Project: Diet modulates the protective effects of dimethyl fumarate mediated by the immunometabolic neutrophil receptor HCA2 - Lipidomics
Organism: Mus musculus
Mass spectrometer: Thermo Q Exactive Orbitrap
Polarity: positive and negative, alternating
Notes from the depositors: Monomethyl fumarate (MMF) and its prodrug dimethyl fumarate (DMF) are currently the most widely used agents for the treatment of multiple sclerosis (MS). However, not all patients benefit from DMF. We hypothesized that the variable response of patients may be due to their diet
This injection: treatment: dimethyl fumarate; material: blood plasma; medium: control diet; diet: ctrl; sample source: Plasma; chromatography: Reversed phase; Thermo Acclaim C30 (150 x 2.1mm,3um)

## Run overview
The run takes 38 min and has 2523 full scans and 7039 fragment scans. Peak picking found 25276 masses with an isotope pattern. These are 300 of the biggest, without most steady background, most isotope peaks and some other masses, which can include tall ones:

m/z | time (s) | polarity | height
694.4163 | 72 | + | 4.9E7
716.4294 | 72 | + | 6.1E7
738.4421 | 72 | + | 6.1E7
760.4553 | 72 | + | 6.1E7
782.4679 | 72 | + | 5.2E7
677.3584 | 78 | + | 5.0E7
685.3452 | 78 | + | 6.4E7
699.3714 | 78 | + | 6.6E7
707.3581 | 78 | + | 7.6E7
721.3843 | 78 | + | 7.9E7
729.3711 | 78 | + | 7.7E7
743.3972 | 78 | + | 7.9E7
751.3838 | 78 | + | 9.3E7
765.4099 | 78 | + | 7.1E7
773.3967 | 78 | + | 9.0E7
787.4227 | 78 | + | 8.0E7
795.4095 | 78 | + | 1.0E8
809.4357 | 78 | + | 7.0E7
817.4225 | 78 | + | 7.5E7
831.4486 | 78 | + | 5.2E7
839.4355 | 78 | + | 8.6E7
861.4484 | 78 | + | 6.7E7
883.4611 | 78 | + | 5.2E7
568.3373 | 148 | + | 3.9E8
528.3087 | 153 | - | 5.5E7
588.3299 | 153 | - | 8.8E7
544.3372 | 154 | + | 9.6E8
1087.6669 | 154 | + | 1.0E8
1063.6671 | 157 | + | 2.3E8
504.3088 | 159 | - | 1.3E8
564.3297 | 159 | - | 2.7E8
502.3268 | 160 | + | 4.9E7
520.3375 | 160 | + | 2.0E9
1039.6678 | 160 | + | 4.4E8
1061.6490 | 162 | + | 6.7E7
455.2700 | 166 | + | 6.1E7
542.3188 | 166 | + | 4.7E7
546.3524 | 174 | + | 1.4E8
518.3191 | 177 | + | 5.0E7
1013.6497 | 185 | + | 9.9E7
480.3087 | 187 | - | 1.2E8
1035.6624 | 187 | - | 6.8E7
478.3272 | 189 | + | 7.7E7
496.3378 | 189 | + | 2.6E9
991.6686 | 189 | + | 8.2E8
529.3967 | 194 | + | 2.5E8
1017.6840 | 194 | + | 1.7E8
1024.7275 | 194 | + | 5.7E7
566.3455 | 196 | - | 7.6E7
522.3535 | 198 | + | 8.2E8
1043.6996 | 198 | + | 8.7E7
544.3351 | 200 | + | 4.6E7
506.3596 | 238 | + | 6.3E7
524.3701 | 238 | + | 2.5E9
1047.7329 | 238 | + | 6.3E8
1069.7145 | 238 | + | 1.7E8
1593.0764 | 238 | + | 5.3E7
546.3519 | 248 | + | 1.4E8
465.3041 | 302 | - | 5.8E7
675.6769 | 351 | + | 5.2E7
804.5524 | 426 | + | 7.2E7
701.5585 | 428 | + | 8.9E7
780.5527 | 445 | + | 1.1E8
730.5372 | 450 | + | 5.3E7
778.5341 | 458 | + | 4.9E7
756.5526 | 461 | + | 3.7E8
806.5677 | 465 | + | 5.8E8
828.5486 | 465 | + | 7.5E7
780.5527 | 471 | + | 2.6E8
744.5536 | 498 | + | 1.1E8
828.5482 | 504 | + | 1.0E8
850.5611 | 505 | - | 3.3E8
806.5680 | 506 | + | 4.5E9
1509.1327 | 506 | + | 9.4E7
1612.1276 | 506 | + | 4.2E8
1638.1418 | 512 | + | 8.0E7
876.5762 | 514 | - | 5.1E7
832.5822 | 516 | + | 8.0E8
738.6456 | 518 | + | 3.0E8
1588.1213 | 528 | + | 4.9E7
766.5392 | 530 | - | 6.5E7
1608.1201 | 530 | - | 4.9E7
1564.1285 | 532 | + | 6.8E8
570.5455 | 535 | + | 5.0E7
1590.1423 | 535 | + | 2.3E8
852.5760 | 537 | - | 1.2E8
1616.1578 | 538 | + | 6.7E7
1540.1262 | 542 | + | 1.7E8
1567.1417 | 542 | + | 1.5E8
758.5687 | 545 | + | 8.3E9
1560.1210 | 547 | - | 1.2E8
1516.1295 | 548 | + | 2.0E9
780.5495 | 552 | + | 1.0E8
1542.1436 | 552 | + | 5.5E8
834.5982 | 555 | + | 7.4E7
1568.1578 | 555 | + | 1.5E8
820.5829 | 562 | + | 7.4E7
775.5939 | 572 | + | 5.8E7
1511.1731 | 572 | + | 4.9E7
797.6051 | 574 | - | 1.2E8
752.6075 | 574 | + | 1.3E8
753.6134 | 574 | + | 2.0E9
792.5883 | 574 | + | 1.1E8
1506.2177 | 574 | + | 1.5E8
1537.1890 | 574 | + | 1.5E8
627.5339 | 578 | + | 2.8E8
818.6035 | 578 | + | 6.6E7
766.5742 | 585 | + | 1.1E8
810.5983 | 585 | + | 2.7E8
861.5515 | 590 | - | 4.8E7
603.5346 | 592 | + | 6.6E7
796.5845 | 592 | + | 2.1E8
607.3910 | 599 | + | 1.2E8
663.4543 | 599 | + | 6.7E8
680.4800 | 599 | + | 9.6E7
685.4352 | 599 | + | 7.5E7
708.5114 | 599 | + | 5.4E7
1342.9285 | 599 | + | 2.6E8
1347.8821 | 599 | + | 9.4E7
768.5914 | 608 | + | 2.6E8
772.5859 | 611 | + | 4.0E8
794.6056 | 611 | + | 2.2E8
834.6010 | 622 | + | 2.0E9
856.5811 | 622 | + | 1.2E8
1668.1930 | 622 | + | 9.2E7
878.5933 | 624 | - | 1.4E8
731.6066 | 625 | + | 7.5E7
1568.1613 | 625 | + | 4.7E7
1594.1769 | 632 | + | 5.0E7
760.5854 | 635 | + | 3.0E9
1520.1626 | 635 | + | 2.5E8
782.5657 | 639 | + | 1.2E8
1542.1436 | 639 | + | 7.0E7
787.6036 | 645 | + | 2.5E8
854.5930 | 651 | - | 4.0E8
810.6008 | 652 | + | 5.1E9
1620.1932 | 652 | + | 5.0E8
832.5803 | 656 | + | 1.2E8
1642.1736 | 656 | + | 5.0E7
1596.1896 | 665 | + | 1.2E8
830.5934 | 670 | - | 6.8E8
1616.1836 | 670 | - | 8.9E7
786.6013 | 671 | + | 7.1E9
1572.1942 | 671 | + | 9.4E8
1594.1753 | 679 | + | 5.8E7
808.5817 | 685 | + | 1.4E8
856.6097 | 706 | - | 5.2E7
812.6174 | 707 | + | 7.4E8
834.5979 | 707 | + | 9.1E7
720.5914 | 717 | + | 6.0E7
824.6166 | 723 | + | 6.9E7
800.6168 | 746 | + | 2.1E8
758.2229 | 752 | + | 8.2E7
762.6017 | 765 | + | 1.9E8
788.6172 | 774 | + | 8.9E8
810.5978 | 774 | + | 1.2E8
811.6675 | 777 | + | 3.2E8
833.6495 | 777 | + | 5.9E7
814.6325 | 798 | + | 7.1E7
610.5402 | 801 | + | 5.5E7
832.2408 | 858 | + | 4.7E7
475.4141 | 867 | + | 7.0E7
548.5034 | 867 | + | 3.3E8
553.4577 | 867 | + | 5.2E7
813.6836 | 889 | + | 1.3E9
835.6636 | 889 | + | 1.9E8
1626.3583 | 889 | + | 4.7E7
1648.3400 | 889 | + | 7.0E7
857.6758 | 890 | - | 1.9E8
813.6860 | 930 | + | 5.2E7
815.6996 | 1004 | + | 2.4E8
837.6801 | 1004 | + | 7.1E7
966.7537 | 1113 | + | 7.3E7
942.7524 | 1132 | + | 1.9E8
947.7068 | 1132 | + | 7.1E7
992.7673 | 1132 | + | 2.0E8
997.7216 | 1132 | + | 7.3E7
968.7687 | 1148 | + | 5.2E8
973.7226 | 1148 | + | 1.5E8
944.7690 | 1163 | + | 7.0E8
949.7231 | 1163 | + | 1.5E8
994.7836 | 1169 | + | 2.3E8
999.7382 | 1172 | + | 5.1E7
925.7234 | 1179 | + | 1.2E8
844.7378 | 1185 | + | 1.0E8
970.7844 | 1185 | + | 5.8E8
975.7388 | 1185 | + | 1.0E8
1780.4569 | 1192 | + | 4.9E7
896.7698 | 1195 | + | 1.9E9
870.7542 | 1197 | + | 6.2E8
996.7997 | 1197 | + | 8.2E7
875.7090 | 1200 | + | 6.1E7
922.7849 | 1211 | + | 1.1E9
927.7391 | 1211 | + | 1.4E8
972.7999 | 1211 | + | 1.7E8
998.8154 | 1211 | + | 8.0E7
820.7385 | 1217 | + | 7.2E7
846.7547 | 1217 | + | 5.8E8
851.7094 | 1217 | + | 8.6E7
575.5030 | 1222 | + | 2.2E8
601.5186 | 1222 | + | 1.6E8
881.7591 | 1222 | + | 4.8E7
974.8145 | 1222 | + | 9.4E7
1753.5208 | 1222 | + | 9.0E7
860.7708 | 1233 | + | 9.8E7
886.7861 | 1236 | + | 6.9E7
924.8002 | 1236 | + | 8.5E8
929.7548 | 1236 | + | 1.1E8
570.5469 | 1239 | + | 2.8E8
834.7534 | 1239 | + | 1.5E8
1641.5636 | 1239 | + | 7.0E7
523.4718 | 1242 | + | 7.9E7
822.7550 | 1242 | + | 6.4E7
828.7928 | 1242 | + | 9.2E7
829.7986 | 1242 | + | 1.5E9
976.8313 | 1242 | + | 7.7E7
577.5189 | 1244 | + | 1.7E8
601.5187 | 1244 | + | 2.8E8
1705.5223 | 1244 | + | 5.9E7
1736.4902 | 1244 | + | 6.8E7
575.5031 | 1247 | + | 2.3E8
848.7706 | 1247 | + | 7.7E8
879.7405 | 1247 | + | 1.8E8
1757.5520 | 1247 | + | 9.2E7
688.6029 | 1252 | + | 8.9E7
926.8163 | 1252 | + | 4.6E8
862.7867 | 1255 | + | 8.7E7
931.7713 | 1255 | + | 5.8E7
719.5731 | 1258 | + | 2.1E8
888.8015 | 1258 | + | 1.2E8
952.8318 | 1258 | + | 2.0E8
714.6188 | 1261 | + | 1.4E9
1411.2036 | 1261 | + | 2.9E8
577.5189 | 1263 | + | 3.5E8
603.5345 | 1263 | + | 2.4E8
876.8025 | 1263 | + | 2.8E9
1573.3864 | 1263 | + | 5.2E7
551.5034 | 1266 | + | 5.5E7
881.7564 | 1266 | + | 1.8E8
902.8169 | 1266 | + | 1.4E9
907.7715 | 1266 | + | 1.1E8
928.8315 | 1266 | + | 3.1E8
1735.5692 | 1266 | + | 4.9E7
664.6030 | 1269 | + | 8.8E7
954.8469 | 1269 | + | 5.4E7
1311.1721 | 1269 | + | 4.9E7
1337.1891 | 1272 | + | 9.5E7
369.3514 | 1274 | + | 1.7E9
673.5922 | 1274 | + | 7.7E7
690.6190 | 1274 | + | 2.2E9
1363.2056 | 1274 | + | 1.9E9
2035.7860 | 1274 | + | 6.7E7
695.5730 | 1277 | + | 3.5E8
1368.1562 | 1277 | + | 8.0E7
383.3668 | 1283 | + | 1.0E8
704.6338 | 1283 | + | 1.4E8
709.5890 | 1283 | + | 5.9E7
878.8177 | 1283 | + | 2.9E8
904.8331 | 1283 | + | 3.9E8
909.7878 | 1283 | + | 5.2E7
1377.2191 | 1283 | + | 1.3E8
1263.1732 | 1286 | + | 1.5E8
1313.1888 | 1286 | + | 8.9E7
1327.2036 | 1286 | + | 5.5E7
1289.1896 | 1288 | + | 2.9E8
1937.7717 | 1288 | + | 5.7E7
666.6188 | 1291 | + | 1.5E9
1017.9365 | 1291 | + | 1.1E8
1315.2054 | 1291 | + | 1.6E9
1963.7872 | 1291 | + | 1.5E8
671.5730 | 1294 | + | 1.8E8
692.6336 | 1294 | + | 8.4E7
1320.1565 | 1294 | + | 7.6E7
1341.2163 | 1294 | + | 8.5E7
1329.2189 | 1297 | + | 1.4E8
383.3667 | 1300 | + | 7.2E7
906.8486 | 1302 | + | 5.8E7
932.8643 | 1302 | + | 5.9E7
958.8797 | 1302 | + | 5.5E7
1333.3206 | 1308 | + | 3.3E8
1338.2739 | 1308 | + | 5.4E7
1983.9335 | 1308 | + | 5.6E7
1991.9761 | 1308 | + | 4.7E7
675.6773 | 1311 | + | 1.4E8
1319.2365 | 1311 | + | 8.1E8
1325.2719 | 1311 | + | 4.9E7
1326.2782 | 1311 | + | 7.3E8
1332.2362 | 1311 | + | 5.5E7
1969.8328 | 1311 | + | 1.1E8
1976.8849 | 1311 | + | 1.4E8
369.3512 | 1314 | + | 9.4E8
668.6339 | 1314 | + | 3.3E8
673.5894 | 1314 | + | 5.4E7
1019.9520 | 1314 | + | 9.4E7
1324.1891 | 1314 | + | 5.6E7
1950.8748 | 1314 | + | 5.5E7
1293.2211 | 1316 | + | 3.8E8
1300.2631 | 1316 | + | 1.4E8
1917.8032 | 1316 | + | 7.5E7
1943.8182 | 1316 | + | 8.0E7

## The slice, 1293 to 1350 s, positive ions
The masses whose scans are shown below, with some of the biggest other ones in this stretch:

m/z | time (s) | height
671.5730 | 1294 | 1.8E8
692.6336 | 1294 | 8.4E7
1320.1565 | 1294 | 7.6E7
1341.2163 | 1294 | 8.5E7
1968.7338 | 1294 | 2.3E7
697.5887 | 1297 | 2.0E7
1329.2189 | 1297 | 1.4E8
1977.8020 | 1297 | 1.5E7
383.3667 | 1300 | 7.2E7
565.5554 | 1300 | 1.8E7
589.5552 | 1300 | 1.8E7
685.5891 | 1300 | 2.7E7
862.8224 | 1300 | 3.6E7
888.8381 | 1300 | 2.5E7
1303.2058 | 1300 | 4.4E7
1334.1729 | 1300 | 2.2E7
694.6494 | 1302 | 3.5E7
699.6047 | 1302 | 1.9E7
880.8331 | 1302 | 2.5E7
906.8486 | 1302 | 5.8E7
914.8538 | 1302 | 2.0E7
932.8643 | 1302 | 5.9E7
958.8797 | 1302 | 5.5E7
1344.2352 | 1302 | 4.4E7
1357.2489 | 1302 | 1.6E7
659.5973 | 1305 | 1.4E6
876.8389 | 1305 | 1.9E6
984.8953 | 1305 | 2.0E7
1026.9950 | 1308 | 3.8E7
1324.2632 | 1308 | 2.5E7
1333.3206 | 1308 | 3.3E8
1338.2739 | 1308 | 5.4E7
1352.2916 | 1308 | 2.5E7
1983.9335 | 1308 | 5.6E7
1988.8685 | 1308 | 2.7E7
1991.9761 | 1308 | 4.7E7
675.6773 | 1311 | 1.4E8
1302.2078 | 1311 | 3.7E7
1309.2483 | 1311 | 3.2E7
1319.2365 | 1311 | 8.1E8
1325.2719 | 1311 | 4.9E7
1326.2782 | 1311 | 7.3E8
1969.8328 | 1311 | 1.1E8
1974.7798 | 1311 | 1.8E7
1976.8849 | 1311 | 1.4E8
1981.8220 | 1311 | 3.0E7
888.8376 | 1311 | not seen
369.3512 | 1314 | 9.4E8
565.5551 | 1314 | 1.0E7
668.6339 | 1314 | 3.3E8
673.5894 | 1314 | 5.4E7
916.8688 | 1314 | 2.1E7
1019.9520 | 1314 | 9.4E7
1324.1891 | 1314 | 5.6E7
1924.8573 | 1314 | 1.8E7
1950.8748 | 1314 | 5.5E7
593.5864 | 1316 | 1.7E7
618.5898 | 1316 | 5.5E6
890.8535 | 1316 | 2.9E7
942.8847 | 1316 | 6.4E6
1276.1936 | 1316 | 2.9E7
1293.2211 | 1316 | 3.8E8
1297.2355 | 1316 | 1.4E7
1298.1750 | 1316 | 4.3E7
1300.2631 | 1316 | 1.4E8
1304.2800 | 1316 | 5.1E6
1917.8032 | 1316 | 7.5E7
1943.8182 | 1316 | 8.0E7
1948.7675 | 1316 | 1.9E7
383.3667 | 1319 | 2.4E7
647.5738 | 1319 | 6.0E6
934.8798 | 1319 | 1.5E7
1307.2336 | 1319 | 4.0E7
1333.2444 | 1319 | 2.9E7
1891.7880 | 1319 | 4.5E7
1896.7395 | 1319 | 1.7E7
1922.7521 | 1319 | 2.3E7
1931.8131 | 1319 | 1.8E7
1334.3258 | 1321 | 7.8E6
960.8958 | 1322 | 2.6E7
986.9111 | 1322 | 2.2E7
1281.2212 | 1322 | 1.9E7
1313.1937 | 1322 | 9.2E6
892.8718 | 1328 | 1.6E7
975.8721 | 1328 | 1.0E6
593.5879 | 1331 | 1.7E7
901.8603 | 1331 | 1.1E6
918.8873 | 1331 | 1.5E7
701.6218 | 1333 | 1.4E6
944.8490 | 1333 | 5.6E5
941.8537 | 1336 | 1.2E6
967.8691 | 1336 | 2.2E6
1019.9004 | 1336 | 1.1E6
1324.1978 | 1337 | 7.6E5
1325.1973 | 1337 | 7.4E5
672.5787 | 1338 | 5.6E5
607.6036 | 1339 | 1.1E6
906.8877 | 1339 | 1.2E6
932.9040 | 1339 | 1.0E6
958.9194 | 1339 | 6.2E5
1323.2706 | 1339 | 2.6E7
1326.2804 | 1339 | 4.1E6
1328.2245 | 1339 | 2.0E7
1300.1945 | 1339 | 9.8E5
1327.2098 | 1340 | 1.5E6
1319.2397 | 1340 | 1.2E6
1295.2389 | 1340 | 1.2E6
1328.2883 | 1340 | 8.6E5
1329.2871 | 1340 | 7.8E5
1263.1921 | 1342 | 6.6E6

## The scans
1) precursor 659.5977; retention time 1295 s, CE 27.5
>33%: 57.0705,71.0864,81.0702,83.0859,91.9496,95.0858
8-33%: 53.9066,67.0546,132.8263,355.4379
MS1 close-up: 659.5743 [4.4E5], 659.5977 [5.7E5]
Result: Ion C43H79O4+, likely [M+H-H2O]+ of C43H80O5; structure open. Class: Glycerolipids.

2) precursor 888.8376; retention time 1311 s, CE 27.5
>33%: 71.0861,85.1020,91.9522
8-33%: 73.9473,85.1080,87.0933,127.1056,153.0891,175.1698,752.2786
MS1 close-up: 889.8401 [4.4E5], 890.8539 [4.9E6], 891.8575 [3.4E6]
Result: Composition C57H110NO5+; not identified further. A better scan would help confirm this. Much of the strong signal is not assigned to this ion.

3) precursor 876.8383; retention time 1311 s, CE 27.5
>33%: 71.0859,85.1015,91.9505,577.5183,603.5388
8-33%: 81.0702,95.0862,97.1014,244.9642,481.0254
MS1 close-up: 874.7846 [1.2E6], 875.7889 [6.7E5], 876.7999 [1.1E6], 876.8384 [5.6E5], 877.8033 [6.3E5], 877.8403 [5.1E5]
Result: Ion formula probably C56H110NO5+. Another ion of the same compound would help confirm this. The spectrum may be mixed.

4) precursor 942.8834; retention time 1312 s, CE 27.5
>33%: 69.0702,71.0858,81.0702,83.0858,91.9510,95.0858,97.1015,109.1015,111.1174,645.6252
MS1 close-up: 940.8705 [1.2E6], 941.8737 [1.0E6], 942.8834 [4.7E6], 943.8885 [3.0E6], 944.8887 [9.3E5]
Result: Ion formula probably C61H116NO5+. Another ion of the same compound would help confirm this.

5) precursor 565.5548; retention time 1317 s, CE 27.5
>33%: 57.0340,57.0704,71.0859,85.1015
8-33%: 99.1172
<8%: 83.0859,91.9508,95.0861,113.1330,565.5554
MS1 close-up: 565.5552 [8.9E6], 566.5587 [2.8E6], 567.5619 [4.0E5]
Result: Low-mass fragments fit 99.1172 C7H15+, 85.1015 C6H13+, 71.0859 C5H11+, 57.0704 C4H9+, 57.0340 C3H5O+. Formula candidates: C37H73O3+ 0.82. The first would be C37H72O3 as [M+H]+. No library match.

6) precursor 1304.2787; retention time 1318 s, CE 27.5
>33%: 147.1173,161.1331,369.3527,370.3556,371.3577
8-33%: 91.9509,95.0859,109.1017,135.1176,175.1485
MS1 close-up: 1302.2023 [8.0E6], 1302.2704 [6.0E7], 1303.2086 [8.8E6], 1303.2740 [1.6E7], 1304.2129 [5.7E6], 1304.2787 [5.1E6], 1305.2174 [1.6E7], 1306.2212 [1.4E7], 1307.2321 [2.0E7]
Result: Low-mass fragments fit 161.1331 C12H17+, 147.1173 C11H15+, 135.1176 C10H15+, 109.1017 C8H13+, 95.0859 C7H11+. Formula: undetermined. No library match. The spectrum may be mixed.

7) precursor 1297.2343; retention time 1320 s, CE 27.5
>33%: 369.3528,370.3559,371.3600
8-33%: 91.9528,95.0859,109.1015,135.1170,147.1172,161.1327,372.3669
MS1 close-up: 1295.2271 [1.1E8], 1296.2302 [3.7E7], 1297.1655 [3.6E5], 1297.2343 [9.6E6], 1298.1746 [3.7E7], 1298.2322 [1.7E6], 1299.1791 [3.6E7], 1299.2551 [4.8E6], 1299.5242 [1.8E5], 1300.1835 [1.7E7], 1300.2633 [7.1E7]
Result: Low-mass fragments fit 161.1327 C12H17+, 147.1172 C11H15+, 135.1170 C10H15+, 109.1015 C8H13+, 95.0859 C7H11+. Formula: undetermined. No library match.

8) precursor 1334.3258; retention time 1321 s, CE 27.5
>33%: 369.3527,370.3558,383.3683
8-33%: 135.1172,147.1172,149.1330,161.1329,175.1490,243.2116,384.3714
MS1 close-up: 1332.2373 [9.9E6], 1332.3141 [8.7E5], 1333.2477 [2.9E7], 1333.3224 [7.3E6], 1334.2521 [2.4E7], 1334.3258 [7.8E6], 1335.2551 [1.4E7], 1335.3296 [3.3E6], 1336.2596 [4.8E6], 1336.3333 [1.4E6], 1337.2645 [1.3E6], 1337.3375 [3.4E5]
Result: Low-mass fragments fit 161.1329 C12H17+, 149.1330 C11H17+, 147.1172 C11H15+, 135.1172 C10H15+. Formula: undetermined. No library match. The spectrum may be mixed.

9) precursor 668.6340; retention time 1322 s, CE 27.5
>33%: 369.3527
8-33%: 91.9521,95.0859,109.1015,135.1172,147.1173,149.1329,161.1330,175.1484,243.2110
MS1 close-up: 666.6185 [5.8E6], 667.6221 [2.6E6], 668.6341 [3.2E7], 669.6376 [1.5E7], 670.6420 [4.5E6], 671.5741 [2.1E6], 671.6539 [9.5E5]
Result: cholesteryl ester; CE 18:1; C45H78O2; [M+NH4]+.

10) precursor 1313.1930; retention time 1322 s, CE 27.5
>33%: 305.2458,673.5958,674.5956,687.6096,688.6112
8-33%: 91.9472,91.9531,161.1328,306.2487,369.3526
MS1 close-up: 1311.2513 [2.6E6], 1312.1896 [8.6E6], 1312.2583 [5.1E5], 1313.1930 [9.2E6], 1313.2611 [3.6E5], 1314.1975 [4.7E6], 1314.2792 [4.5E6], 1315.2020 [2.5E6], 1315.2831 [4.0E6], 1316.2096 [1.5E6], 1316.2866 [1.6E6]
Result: Low-mass fragments fit 161.1328 C12H17+. Formula: undetermined. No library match.

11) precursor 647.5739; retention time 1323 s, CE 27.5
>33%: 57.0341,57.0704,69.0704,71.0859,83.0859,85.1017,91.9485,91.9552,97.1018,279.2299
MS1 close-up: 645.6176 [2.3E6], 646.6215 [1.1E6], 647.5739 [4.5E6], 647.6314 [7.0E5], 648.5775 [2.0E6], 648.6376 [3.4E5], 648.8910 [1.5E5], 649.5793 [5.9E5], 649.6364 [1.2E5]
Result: Ion formula probably C43H76NaO2+.

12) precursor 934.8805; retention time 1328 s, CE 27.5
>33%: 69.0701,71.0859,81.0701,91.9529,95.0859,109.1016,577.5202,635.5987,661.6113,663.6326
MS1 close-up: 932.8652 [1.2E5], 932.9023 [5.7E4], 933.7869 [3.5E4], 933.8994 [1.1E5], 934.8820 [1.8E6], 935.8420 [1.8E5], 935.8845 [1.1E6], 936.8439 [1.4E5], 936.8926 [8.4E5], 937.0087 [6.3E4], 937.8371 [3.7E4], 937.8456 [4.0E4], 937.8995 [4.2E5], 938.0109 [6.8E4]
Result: Composition C59H116NO6+; not identified further. Class: Glycerolipids.

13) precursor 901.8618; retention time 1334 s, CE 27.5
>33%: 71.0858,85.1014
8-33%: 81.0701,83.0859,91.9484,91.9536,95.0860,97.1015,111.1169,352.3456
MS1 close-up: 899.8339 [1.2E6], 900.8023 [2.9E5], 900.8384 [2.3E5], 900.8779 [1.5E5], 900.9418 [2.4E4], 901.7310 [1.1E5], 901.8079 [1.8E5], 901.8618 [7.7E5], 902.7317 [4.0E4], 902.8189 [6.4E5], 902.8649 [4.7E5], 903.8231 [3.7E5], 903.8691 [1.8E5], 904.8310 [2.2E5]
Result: Low-mass fragments fit 97.1015 C7H13+, 95.0860 C7H11+, 85.1014 C6H13+, 83.0859 C6H11+, 71.0858 C5H11+. Formula: undetermined. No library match.

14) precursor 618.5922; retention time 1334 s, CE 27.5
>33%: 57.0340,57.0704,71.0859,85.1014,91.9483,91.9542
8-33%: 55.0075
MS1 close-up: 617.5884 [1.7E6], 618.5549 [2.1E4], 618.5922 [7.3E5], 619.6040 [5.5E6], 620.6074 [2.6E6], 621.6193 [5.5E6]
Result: Low-mass fragments fit 85.1014 C6H13+, 71.0859 C5H11+, 57.0704 C4H9+, 57.0340 C3H5O+. Formula candidates: C39H76N3O2+ 0.13. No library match.

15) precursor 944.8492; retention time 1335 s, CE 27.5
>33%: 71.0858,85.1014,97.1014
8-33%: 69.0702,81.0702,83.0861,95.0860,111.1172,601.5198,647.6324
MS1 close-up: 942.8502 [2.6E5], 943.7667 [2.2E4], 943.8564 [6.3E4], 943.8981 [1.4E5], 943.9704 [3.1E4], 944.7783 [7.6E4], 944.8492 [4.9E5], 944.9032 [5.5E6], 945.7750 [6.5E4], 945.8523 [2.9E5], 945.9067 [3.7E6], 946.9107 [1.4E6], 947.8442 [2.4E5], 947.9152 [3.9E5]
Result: Low-mass fragments fit 97.1014 C7H13+, 95.0860 C7H11+, 85.1014 C6H13+, 83.0861 C6H11+, 71.0858 C5H11+. Formula: undetermined. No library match. The spectrum may be mixed.

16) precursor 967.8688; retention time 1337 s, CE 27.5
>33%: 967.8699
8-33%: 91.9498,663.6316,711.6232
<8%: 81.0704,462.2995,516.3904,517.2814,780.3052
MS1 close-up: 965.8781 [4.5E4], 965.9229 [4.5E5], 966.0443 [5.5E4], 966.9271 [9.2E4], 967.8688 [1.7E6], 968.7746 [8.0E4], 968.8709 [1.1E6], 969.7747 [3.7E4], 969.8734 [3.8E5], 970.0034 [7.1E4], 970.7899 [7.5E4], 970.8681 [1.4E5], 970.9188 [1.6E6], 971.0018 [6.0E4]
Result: Ion formula probably C61H116NaO6+. A better scan would help confirm this.

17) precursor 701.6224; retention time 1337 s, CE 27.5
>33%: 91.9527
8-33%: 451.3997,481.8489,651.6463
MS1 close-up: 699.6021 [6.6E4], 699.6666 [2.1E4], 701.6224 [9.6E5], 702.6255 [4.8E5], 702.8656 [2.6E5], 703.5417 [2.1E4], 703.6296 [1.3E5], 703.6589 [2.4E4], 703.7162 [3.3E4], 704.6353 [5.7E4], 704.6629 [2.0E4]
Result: Composition C47H82NaO2+; not identified further. Another ion of the same compound would help confirm this. Much of the strong signal is not assigned to this ion.

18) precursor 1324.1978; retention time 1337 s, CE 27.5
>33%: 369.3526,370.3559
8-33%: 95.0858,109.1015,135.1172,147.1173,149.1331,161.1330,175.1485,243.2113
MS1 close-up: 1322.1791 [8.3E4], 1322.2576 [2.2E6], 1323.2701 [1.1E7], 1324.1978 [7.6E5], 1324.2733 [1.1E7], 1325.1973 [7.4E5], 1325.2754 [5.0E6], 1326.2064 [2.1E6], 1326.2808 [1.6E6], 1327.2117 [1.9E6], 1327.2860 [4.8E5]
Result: Ion formula probably C90H156NaO4+. A better scan would help confirm this. The spectrum may be mixed.

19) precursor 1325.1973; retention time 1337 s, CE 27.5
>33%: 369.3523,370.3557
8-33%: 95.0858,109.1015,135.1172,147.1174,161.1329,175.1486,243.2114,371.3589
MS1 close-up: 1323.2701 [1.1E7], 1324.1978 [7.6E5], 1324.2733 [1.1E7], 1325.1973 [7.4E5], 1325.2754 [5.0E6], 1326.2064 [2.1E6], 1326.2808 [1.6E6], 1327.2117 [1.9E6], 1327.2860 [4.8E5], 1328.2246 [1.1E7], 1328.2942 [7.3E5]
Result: Ion formula probably C90H156NaO4+. The selected precursor is its M+1 isotope peak. The spectrum may be mixed.

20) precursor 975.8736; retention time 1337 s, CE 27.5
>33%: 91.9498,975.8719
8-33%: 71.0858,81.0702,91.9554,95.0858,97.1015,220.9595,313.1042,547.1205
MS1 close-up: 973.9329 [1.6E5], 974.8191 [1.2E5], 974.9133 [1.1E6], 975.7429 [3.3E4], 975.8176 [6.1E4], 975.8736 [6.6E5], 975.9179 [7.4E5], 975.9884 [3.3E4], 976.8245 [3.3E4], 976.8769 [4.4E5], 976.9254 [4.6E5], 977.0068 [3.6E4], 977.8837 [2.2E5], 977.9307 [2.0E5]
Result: Ion formula probably C63H116NaO5+. Another ion of the same compound would help confirm this. The spectrum may be mixed.

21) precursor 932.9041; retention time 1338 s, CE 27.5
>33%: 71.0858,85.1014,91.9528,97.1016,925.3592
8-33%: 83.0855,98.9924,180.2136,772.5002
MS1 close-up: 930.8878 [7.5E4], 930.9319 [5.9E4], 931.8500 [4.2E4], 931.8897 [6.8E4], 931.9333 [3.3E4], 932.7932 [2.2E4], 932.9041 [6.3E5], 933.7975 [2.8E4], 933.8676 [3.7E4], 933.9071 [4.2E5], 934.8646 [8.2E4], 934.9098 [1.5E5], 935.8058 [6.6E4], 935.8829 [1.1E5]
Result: Low-mass fragments fit 97.1016 C7H13+, 85.1014 C6H13+, 83.0855 C6H11+, 71.0858 C5H11+. Formula: undetermined. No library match.

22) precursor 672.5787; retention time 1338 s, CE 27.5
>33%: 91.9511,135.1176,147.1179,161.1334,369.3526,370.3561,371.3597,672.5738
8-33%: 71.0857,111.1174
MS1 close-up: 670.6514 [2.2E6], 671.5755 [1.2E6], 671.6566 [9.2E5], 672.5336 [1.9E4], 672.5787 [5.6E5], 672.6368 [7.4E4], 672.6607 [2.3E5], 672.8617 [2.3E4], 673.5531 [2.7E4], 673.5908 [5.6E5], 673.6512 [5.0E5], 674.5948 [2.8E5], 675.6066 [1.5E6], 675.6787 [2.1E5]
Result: Ion formula probably C45H76NaO2+. The selected precursor is its M+1 isotope peak.

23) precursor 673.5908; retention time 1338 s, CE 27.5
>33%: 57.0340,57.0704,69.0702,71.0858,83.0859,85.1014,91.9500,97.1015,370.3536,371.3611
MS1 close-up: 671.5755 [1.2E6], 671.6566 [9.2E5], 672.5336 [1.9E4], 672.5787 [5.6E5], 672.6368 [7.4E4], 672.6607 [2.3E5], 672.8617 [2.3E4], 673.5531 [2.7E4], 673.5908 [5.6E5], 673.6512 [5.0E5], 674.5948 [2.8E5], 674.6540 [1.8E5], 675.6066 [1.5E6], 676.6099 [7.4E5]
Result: This mass peaks at the same time as that of scan 9, and together they fit one molecule, C45H78O2, as [M+NH4]+ there and [M+Na]+ here. Without that clue: Ion formula probably C47H77O2+. Another ion of the same compound would help confirm this.

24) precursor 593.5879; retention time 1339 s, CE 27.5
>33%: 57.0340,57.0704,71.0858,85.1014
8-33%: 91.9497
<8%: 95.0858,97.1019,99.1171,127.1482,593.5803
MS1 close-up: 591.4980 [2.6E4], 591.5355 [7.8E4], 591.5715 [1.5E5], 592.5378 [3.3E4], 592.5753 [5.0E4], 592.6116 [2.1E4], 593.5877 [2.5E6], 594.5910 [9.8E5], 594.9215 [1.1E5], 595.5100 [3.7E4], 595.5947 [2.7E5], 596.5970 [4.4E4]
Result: Low-mass fragments fit 99.1171 C7H15+, 85.1014 C6H13+, 71.0858 C5H11+, 57.0704 C4H9+, 57.0340 C3H5O+. Formula candidates: C39H77O3+ 0.82. The first would be C39H76O3 as [M+H]+. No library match.

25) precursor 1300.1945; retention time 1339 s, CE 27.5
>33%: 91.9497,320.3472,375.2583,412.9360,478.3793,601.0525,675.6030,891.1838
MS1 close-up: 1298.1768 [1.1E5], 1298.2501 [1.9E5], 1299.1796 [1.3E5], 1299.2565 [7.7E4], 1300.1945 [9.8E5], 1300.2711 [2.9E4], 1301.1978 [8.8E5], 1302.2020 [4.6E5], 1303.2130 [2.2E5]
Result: Ion formula probably C88H156NaO4+. Another ion of the same compound would help confirm this. Much of the strong signal is not assigned to this ion.

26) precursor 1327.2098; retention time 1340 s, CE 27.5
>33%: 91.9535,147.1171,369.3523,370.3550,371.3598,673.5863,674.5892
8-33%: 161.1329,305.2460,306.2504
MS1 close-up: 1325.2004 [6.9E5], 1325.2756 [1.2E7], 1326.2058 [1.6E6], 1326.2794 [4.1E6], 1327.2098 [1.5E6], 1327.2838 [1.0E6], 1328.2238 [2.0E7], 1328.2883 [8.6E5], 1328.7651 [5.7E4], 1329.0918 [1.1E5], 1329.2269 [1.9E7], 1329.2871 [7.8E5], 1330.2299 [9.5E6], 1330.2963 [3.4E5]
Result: Low-mass fragments fit 161.1329 C12H17+, 147.1171 C11H15+. Formula: undetermined. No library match.

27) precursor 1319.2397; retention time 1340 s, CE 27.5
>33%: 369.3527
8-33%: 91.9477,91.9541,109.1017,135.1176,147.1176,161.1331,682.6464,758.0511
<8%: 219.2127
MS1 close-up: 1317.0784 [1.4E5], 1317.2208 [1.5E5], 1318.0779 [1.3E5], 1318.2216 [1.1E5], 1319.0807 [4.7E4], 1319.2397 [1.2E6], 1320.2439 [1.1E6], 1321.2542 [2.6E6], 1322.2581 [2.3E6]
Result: Ion formula probably C90H160NO4+. Another ion of the same compound would help confirm this.

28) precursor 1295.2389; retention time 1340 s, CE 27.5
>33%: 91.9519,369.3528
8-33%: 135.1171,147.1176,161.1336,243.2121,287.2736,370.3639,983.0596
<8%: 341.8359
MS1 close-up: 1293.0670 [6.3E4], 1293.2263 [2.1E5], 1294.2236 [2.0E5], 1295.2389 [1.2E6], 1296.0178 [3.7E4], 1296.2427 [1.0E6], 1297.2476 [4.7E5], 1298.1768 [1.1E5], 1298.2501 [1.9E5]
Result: Low-mass fragments fit 161.1336 C12H17+, 147.1176 C11H15+, 135.1171 C10H15+. Formula: undetermined. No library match.

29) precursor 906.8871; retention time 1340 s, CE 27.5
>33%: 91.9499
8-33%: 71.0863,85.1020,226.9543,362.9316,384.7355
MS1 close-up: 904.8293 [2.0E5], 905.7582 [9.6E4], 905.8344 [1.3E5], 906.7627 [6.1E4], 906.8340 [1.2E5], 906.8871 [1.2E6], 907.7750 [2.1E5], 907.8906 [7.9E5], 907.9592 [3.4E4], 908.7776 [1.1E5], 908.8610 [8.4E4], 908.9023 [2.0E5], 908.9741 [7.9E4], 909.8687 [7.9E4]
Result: Low-mass fragments fit 85.1020 C6H13+, 71.0863 C5H11+. Formula: undetermined. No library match.

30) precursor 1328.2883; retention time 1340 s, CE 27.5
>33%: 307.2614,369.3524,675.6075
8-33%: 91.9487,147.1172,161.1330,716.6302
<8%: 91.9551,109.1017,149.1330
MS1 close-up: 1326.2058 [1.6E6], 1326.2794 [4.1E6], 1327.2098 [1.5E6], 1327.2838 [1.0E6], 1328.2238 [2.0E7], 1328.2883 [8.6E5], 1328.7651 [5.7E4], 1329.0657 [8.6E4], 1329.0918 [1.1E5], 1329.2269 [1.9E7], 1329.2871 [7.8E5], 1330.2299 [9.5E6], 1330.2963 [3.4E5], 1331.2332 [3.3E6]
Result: Low-mass fragments fit 161.1330 C12H17+, 149.1330 C11H17+, 147.1172 C11H15+, 109.1017 C8H13+. Formula: undetermined. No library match. The spectrum may be mixed.

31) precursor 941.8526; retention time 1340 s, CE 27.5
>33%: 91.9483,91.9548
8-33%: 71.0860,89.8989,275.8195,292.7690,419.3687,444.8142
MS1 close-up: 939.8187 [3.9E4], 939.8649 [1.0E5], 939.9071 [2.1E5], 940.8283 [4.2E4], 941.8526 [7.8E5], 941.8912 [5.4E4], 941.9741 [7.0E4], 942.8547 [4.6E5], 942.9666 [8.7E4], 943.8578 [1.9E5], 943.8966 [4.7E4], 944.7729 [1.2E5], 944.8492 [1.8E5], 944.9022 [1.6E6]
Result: Ion formula probably C61H113O6+. Much of the strong signal is not assigned to this ion.

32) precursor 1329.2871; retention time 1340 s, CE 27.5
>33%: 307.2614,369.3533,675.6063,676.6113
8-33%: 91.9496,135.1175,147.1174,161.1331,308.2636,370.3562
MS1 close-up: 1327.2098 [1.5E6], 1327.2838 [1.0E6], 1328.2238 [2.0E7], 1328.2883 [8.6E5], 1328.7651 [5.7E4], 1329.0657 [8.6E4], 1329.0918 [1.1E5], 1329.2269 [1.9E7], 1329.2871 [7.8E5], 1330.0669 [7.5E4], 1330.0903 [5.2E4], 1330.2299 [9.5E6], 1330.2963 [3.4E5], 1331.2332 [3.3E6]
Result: Low-mass fragments fit 161.1331 C12H17+, 147.1174 C11H15+, 135.1175 C10H15+. Formula: undetermined. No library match. The spectrum may be mixed.

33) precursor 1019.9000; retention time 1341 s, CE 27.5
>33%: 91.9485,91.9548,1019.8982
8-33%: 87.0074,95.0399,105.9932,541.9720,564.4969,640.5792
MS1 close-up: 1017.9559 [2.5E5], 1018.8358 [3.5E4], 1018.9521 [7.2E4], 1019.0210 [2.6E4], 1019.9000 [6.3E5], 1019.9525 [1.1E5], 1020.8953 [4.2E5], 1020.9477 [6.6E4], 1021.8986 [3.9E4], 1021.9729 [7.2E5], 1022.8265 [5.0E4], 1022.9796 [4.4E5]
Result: Ion formula probably C65H120NaO6+. Another ion of the same compound would help confirm this. Much of the strong signal is not assigned to this ion.

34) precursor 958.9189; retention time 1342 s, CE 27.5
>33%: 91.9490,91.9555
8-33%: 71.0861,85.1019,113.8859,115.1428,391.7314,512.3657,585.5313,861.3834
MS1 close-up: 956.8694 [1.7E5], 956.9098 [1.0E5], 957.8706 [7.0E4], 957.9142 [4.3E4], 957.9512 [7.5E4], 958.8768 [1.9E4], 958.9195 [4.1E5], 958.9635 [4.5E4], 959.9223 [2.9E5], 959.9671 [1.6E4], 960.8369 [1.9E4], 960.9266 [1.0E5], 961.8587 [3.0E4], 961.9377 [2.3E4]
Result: Low-mass fragments fit 85.1019 C6H13+, 71.0861 C5H11+. Formula: undetermined. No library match.

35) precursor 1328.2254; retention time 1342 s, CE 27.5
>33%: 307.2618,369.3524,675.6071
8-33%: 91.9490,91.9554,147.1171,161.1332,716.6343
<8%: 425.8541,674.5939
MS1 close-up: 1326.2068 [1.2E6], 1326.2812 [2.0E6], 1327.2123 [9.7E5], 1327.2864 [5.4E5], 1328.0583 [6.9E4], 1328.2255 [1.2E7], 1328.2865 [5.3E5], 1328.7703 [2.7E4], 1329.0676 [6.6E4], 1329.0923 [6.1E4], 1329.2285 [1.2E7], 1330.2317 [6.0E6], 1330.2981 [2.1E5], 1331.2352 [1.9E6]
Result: Ion formula probably C90H160NaO4+. Much of the strong signal is not assigned to this ion.

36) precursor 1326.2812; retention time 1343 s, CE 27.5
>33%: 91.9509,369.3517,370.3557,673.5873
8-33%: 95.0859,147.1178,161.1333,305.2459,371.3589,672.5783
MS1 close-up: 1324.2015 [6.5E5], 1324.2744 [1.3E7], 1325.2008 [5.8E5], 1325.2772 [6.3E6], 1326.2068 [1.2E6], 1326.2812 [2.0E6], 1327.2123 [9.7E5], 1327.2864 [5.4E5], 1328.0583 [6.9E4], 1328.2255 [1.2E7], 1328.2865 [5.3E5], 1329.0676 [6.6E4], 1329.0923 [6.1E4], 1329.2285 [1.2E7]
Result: Low-mass fragments fit 161.1333 C12H17+, 147.1178 C11H15+, 95.0859 C7H11+. Formula: undetermined. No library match.

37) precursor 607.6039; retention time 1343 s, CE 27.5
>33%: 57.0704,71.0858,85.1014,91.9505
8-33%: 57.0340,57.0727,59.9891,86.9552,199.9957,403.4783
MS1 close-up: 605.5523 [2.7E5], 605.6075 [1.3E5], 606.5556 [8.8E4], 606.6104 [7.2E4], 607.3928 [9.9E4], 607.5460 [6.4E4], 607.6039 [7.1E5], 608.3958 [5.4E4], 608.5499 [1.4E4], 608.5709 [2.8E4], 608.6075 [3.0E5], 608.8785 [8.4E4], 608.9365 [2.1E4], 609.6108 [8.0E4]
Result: Formula candidates: C40H79O3+ 0.62. The first would be C40H78O3 as [M+H]+. Assuming C40H79O3+: assigned product ions: 85.1014 C6H13+, 71.0858 C5H11+, 57.0704 C4H9+. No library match.

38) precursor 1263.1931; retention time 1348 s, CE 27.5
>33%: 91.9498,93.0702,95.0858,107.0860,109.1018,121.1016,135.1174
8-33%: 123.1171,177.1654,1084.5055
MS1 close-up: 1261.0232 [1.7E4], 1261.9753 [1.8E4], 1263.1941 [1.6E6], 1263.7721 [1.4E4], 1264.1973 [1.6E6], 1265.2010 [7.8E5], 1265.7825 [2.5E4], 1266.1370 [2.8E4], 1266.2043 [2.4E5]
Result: Low-mass fragments fit 121.1016 C9H13+, 109.1018 C8H13+, 107.0860 C8H11+, 95.0858 C7H11+, 93.0702 C7H9+. Formula: undetermined. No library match.

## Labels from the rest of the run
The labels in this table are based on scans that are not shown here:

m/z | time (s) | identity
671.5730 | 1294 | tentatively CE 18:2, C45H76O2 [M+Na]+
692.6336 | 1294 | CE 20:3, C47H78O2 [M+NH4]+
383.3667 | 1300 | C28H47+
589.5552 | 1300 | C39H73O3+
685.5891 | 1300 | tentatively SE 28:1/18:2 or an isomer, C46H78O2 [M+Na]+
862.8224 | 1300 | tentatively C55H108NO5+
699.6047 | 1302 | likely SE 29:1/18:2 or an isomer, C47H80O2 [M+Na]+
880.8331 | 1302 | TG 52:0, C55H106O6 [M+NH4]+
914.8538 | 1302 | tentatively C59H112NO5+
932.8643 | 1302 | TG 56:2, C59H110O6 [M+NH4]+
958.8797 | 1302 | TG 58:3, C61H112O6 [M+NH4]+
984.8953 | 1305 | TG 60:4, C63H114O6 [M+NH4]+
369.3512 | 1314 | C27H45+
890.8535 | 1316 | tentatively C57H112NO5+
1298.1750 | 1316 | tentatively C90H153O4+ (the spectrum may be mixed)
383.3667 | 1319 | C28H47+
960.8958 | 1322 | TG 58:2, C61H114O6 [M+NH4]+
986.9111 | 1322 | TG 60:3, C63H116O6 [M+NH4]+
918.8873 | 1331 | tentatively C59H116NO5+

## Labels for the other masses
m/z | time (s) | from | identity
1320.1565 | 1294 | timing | probably [2M+Na]+ of the molecule that gives 671.5730 (tentatively CE 18:2)
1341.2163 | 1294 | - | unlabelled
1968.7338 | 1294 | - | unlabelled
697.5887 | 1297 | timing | probably [M+Na]+ of the molecule that gives 692.6336 (CE 20:3)
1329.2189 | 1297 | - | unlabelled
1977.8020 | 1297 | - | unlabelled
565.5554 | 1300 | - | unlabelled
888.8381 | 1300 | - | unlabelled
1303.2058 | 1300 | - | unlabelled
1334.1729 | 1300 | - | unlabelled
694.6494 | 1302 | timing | probably [M+NH4]+ of the molecule that gives 699.6047 (likely SE 29:1/18:2 or an isomer)
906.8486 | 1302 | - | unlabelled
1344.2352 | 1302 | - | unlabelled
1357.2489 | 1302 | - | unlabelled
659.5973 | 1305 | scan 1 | probably C43H80O5 [M+H-H2O]+
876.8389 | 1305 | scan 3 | tentatively C56H110NO5+ (the spectrum may be mixed)
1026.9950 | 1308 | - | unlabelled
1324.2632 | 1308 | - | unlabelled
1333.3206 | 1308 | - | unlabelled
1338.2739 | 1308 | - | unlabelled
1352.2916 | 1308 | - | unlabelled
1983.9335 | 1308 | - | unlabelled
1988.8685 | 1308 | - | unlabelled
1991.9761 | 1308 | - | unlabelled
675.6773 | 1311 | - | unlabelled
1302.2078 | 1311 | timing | probably [2M+H]+ of the molecule that gives 668.6339 (CE 18:1)
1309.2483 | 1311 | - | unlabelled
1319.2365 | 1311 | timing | probably [2M+NH4]+ of the molecule that gives 668.6339 (CE 18:1)
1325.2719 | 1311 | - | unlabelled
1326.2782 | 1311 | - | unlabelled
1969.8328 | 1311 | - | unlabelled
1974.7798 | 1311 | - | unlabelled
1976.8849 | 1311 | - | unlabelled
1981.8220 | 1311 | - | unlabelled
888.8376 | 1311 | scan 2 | probably C57H110NO5+ (the spectrum may be mixed) (not in the survey scan, so doubtful)
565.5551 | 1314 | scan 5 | unlabelled
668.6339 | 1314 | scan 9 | CE 18:1, C45H78O2 [M+NH4]+
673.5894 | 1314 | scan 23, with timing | tentatively C47H77O2+, though it may just be [M+Na]+ of the molecule that gives 668.6339 (CE 18:1)
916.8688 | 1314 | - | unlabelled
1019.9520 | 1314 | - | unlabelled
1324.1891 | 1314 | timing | probably [2M+Na]+ of the molecule that gives 668.6339 (CE 18:1)
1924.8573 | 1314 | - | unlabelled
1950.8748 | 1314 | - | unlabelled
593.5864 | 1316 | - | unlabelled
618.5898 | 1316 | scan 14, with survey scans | probably an isotope peak of 617.5865
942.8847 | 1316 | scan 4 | tentatively C61H116NO5+
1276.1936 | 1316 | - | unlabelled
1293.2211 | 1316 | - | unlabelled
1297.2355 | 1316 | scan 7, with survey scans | probably an isotope peak of 1293.2211
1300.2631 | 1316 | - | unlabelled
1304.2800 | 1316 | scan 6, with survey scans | probably an isotope peak of 1300.2631
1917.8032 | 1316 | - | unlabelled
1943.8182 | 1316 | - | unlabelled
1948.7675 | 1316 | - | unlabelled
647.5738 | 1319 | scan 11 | tentatively C43H76NaO2+
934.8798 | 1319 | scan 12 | C59H116NO6+
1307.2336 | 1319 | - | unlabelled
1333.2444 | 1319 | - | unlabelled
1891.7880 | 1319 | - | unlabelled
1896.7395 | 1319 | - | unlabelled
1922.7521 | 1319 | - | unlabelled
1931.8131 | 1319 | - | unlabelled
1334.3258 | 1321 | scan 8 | unlabelled
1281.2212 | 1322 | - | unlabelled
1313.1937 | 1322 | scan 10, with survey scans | probably an isotope peak of 1312.1898
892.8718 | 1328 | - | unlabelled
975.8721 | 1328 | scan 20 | tentatively C63H116NaO5+ (the spectrum may be mixed)
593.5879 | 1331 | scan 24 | unlabelled
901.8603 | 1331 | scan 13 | unlabelled
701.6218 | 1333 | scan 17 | probably C47H82NaO2+ (the spectrum may be mixed)
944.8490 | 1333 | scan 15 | unlabelled
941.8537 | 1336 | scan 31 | tentatively C61H113O6+ (the spectrum may be mixed)
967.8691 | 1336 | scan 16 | tentatively C61H116NaO6+
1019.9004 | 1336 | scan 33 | tentatively C65H120NaO6+ (the spectrum may be mixed)
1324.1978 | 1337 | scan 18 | tentatively C90H156NaO4+ (the spectrum may be mixed)
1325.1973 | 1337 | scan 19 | perhaps an isotope peak of C90H156NaO4+
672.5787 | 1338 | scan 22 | perhaps an isotope peak of C45H76NaO2+
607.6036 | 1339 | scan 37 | unlabelled
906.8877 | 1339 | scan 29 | unlabelled
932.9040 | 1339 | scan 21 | unlabelled
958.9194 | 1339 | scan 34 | unlabelled
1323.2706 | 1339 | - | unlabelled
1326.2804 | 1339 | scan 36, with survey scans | probably an isotope peak of 1323.2706
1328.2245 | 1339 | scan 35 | tentatively C90H160NaO4+ (the spectrum may be mixed)
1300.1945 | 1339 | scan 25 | tentatively C88H156NaO4+ (the spectrum may be mixed)
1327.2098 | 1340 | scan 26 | unlabelled
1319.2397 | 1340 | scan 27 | tentatively C90H160NO4+
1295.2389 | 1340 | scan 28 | unlabelled
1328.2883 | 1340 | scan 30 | unlabelled
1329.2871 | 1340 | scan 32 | unlabelled
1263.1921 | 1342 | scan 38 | unlabelled

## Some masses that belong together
- At 1294 s, 2 masses probably come from one molecule, CE 20:3 (C47H78O2): 692.6336 [M+NH4]+ and 697.5887 [M+Na]+.
- At 1294 s, 2 masses probably come from one molecule, tentatively CE 18:2 (C45H76O2): 671.5730 [M+Na]+ and 1320.1565 [2M+Na]+.
- At 1302 s, 2 masses probably come from one molecule, likely SE 29:1/18:2 or an isomer (C47H80O2): 699.6047 [M+Na]+ and 694.6494 [M+NH4]+.
- At 1314 s, 4 masses probably come from one molecule, CE 18:1 (C45H78O2): 668.6339 [M+NH4]+, 1302.2078 [2M+H]+, 1324.1891 [2M+Na]+ and 1319.2365 [2M+NH4]+.